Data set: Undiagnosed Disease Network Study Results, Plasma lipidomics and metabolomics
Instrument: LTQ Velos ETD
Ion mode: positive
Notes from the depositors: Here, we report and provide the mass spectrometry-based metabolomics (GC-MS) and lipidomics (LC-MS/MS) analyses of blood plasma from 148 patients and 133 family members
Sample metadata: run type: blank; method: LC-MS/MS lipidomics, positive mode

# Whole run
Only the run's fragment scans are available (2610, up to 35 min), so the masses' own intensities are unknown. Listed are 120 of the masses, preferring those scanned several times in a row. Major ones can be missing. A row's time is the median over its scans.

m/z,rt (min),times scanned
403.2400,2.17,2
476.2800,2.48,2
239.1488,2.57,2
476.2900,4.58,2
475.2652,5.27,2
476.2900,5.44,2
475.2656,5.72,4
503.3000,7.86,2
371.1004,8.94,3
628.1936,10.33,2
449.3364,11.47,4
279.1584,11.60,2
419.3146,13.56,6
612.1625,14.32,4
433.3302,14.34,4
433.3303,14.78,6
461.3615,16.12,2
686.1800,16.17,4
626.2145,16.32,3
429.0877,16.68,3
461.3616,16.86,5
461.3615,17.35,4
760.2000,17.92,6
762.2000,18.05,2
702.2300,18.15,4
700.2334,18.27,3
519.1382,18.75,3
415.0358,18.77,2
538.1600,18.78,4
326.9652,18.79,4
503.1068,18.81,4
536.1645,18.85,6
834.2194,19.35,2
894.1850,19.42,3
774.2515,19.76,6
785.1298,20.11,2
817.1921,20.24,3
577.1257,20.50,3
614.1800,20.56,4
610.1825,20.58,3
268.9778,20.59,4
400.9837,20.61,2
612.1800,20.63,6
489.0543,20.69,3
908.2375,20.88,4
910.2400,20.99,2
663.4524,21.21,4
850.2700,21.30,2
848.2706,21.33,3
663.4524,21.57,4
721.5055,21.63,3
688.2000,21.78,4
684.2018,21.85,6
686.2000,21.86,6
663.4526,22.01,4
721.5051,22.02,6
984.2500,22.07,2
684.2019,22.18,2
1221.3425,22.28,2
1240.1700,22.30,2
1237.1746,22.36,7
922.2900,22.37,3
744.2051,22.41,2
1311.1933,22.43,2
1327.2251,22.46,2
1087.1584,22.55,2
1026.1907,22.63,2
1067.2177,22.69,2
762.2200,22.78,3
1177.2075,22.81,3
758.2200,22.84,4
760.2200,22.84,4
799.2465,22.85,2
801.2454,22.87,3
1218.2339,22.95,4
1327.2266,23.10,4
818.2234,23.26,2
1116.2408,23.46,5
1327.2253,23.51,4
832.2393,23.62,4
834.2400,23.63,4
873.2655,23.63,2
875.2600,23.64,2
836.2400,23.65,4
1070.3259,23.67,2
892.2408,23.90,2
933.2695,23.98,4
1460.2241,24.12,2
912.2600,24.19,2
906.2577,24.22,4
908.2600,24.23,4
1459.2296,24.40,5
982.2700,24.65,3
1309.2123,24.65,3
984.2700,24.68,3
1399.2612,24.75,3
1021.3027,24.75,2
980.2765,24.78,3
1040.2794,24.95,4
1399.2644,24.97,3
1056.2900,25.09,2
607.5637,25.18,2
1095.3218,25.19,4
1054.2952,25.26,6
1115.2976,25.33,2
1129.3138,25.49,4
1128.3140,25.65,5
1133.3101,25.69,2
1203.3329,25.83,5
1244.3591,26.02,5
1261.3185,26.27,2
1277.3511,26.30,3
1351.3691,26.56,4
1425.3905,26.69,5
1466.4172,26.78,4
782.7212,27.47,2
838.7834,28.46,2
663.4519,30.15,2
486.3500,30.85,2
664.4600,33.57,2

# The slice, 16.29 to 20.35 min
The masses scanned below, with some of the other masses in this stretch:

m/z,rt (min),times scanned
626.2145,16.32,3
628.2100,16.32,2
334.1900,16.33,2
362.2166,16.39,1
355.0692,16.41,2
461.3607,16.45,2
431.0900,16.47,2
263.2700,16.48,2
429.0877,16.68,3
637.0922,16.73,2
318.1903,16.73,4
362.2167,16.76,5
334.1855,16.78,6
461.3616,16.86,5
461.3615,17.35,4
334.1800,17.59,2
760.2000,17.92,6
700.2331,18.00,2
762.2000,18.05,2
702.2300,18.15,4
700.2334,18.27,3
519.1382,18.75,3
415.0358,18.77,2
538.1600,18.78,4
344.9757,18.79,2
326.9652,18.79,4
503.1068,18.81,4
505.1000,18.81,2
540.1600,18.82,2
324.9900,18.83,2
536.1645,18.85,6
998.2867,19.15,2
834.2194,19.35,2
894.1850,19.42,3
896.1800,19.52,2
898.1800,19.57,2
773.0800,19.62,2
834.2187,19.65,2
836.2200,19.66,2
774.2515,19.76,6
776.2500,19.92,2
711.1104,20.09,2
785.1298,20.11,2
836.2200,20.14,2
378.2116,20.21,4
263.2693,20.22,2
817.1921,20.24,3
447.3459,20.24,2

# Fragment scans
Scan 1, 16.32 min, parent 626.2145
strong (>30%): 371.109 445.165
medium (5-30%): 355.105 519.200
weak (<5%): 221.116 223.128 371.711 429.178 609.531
Likely siloxane background ion. A better scan would help confirm this.

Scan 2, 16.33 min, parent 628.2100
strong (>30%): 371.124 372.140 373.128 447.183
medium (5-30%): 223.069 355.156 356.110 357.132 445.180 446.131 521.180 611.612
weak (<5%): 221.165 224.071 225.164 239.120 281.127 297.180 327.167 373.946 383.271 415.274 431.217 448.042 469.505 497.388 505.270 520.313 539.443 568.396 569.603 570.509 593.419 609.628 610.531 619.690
Likely siloxane background ion. A better scan would help confirm this.

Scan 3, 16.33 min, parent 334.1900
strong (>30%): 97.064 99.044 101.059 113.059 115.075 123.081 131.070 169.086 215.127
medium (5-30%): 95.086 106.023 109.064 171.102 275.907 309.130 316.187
Small ions: 95.086 C7H11+.

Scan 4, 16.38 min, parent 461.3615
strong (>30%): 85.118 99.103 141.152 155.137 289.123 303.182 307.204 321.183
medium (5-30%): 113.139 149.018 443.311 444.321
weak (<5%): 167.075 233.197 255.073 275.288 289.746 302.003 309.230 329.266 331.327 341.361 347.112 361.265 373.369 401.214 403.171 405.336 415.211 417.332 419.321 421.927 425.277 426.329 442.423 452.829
Tentative composition C29H49O4+. A better scan would help confirm this. Much of the strong signal is not assigned to this ion.

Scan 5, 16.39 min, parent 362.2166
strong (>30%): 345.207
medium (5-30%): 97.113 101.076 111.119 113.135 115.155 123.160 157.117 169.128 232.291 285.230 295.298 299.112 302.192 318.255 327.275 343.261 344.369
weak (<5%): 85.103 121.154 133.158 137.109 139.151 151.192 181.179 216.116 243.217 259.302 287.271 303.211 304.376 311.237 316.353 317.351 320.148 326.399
The ion is C17H32NO7+. A better scan would help confirm this. Much of the strong signal is not assigned to this ion.

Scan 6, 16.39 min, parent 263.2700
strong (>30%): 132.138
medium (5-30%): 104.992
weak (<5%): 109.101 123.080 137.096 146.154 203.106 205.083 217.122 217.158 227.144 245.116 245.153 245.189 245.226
Tentative composition C14H35N2O2+.
Assigned peaks:
- 132.138 C7H18NO+ loss of C7H17NO

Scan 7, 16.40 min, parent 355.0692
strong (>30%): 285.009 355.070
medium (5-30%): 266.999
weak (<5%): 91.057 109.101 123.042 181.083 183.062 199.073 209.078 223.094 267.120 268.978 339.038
Likely siloxane background ion.

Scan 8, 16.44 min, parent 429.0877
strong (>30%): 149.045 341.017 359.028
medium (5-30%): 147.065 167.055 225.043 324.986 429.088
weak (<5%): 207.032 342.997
Likely siloxane background ion.

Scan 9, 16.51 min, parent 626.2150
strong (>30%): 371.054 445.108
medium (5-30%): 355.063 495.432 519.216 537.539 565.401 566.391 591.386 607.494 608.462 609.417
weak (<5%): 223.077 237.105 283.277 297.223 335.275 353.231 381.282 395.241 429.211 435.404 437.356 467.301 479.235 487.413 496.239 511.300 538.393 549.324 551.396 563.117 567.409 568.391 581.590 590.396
Likely siloxane background ion. A better scan would help confirm this.

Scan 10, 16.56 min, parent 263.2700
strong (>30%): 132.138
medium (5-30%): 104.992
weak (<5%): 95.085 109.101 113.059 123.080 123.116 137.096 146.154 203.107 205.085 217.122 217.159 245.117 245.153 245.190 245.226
Tentative composition C14H35N2O2+.
Assigned peaks:
- 132.138 C7H18NO+ loss of C7H17NO

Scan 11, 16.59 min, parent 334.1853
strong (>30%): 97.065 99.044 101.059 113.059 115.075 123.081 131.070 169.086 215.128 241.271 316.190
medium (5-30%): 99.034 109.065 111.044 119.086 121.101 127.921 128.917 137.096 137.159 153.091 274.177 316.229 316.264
Tentative composition C15H28NO7+. This spectrum alone may not be enough to confirm it.
Assigned peaks:
- 97.065 C6H9O+
- 99.044 C5H7O2+
- 101.059 C5H9O2+
- 109.065 C7H9O+
- 111.044 C6H7O2+
- 113.059 C6H9O2+
- 115.075 C6H11O2+
- 119.086 C9H11+
- 121.101 C9H13+
- 123.081 C8H11O+
- 131.070 C6H11O3+
- 137.096 C9H13O+ loss of C6H15NO6
- 153.091 C9H13O2+ loss of C6H15NO5
- 169.086 C9H13O3+ loss of C6H15NO4
- 215.128 C11H19O4+ loss of C4H9NO3

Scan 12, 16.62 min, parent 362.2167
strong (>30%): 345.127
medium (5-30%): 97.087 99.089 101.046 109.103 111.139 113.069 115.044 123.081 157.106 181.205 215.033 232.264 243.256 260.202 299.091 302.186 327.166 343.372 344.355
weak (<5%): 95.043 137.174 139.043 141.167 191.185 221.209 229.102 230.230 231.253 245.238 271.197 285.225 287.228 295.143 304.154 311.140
The ion is C17H32NO7+. A better scan would help confirm this. Much of the strong signal is not assigned to this ion.

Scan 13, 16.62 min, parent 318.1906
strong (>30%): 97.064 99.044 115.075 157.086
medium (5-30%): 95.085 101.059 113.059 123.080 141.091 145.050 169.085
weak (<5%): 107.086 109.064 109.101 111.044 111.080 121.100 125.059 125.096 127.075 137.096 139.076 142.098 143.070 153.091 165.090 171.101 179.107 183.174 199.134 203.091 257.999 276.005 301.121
Ion C15H28NO6+, likely [M+NH4]+ of C15H24O6; structure open.
Assigned peaks:
- 95.085 C7H11+
- 97.064 C6H9O+
- 99.044 C5H7O2+
- 101.059 C5H9O2+
- 111.044 C6H7O2+
- 113.059 C6H9O2+
- 115.075 C6H11O2+
- 121.100 C9H13+ loss of C6H15NO6
- 123.080 C8H11O+ loss of C7H17NO5
- 125.059 C7H9O2+ loss of C8H19NO4
- 141.091 C8H13O2+ loss of C7H15NO4
- 145.050 C6H9O4+ loss of C9H19NO2
- 157.086 C8H13O3+ loss of C7H15NO3
- 169.085 C9H13O3+ loss of C6H15NO3
Ranked candidates for C15H24O6 [M+NH4]+:
- CC=COC1C(C2COC(C)(C)O2)OC2OC(C)(C)OC21, p=0.11
- other, p=0.89

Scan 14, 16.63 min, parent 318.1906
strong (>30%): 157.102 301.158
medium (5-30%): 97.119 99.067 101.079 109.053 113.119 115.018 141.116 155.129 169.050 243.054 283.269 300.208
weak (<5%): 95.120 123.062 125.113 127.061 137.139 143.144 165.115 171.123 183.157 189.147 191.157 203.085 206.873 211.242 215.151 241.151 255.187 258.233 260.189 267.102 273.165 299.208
The ion is C15H28NO6+. A better scan would help confirm this. Much of the strong signal is not assigned to this ion.

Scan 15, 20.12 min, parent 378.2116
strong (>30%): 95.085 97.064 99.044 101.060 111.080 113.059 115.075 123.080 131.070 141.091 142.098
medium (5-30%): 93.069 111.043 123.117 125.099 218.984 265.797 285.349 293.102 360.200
Tentative composition C17H32NO8+. A better scan would help confirm this.
Assigned peaks:
- 93.069 C7H9+
- 95.085 C7H11+
- 97.064 C6H9O+
- 99.044 C5H7O2+
- 101.060 C5H9O2+
- 111.043 C6H7O2+
- 111.080 C7H11O+
- 113.059 C6H9O2+
- 115.075 C6H11O2+
- 123.080 C8H11O+
- 123.117 C9H15+
- 131.070 C6H11O3+
- 141.091 C8H13O2+
- 360.200 C17H30NO7+ loss of H2O
Ranked candidates for C17H28O8 [M+NH4]+:
- CC(=O)OCC1OC(OCCCCC(=O)O)C(C)C(C)C1OC(C)=O, p=0.10
- other, p=0.90

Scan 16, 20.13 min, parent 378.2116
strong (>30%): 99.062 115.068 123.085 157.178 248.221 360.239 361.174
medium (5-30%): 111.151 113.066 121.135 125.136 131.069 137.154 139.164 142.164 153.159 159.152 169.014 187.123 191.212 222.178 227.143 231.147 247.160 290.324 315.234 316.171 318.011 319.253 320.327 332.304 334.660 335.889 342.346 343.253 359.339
Tentative composition C17H32NO8+. A better scan would help confirm this. Much of the strong signal is not assigned to this ion.

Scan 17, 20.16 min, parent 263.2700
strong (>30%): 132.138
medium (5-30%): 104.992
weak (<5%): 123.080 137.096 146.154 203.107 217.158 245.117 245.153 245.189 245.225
Tentative composition C14H35N2O2+.
Assigned peaks:
- 132.138 C7H18NO+ loss of C7H17NO

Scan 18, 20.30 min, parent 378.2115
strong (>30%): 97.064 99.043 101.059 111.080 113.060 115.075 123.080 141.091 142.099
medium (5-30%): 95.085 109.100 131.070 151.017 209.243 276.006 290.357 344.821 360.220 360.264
Tentative composition C17H32NO8+. A better scan would help confirm this.
Assigned peaks:
- 95.085 C7H11+
- 97.064 C6H9O+
- 99.043 C5H7O2+
- 101.059 C5H9O2+
- 109.100 C8H13+
- 111.080 C7H11O+
- 113.060 C6H9O2+
- 115.075 C6H11O2+
- 123.080 C8H11O+
- 131.070 C6H11O3+
- 141.091 C8H13O2+

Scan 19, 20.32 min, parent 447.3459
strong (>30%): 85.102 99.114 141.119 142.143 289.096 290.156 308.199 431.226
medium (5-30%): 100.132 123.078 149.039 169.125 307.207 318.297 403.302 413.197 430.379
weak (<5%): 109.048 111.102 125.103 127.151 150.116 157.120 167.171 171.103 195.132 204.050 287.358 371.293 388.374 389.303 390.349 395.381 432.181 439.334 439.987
Tentative composition C28H47O4+. Much of the strong signal is not assigned to this ion.

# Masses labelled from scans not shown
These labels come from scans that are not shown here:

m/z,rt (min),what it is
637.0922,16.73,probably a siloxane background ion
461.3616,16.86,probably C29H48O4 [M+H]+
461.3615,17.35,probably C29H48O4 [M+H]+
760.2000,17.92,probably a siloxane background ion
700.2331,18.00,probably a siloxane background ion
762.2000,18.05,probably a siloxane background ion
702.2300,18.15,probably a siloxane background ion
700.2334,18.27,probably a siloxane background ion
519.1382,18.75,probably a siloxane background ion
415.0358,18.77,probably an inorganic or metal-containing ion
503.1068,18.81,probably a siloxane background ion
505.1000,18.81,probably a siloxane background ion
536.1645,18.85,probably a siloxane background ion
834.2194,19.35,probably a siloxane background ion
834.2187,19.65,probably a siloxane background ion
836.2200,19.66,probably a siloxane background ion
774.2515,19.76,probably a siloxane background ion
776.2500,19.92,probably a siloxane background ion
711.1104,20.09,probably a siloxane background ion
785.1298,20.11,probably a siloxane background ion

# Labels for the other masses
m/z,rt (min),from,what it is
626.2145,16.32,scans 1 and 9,probably a siloxane background ion
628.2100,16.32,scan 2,probably a siloxane background ion
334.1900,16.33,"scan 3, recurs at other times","no label (perhaps background, or a peak's tail)"
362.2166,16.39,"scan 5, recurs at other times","probably C17H32NO7+ (the spectrum may be mixed) (perhaps background, or a peak's tail)"
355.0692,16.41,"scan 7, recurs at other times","probably a siloxane background ion (perhaps background, or a peak's tail)"
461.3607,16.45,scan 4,tentatively C29H49O4+ (the spectrum may be mixed)
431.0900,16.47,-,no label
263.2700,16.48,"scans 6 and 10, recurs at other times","tentatively C14H35N2O2+ (perhaps background, or a peak's tail)"
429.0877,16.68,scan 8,probably a siloxane background ion
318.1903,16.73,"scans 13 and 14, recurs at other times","probably C15H24O6 [M+NH4]+ (perhaps background, or a peak's tail)"
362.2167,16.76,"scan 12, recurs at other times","probably C17H32NO7+ (the spectrum may be mixed) (perhaps background, or a peak's tail)"
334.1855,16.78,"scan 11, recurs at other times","tentatively C15H28NO7+ (perhaps background, or a peak's tail)"
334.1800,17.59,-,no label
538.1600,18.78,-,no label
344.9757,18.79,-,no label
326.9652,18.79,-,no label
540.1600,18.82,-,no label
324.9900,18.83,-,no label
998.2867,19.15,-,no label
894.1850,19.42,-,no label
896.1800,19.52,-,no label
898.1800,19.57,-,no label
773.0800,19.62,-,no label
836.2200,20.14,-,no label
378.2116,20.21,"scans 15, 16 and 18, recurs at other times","tentatively C17H32NO8+ (perhaps background, or a peak's tail)"
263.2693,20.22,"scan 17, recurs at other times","tentatively C14H35N2O2+ (perhaps background, or a peak's tail)"
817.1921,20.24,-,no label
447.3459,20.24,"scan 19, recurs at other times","tentatively C28H47O4+ (the spectrum may be mixed) (perhaps background, or a peak's tail)"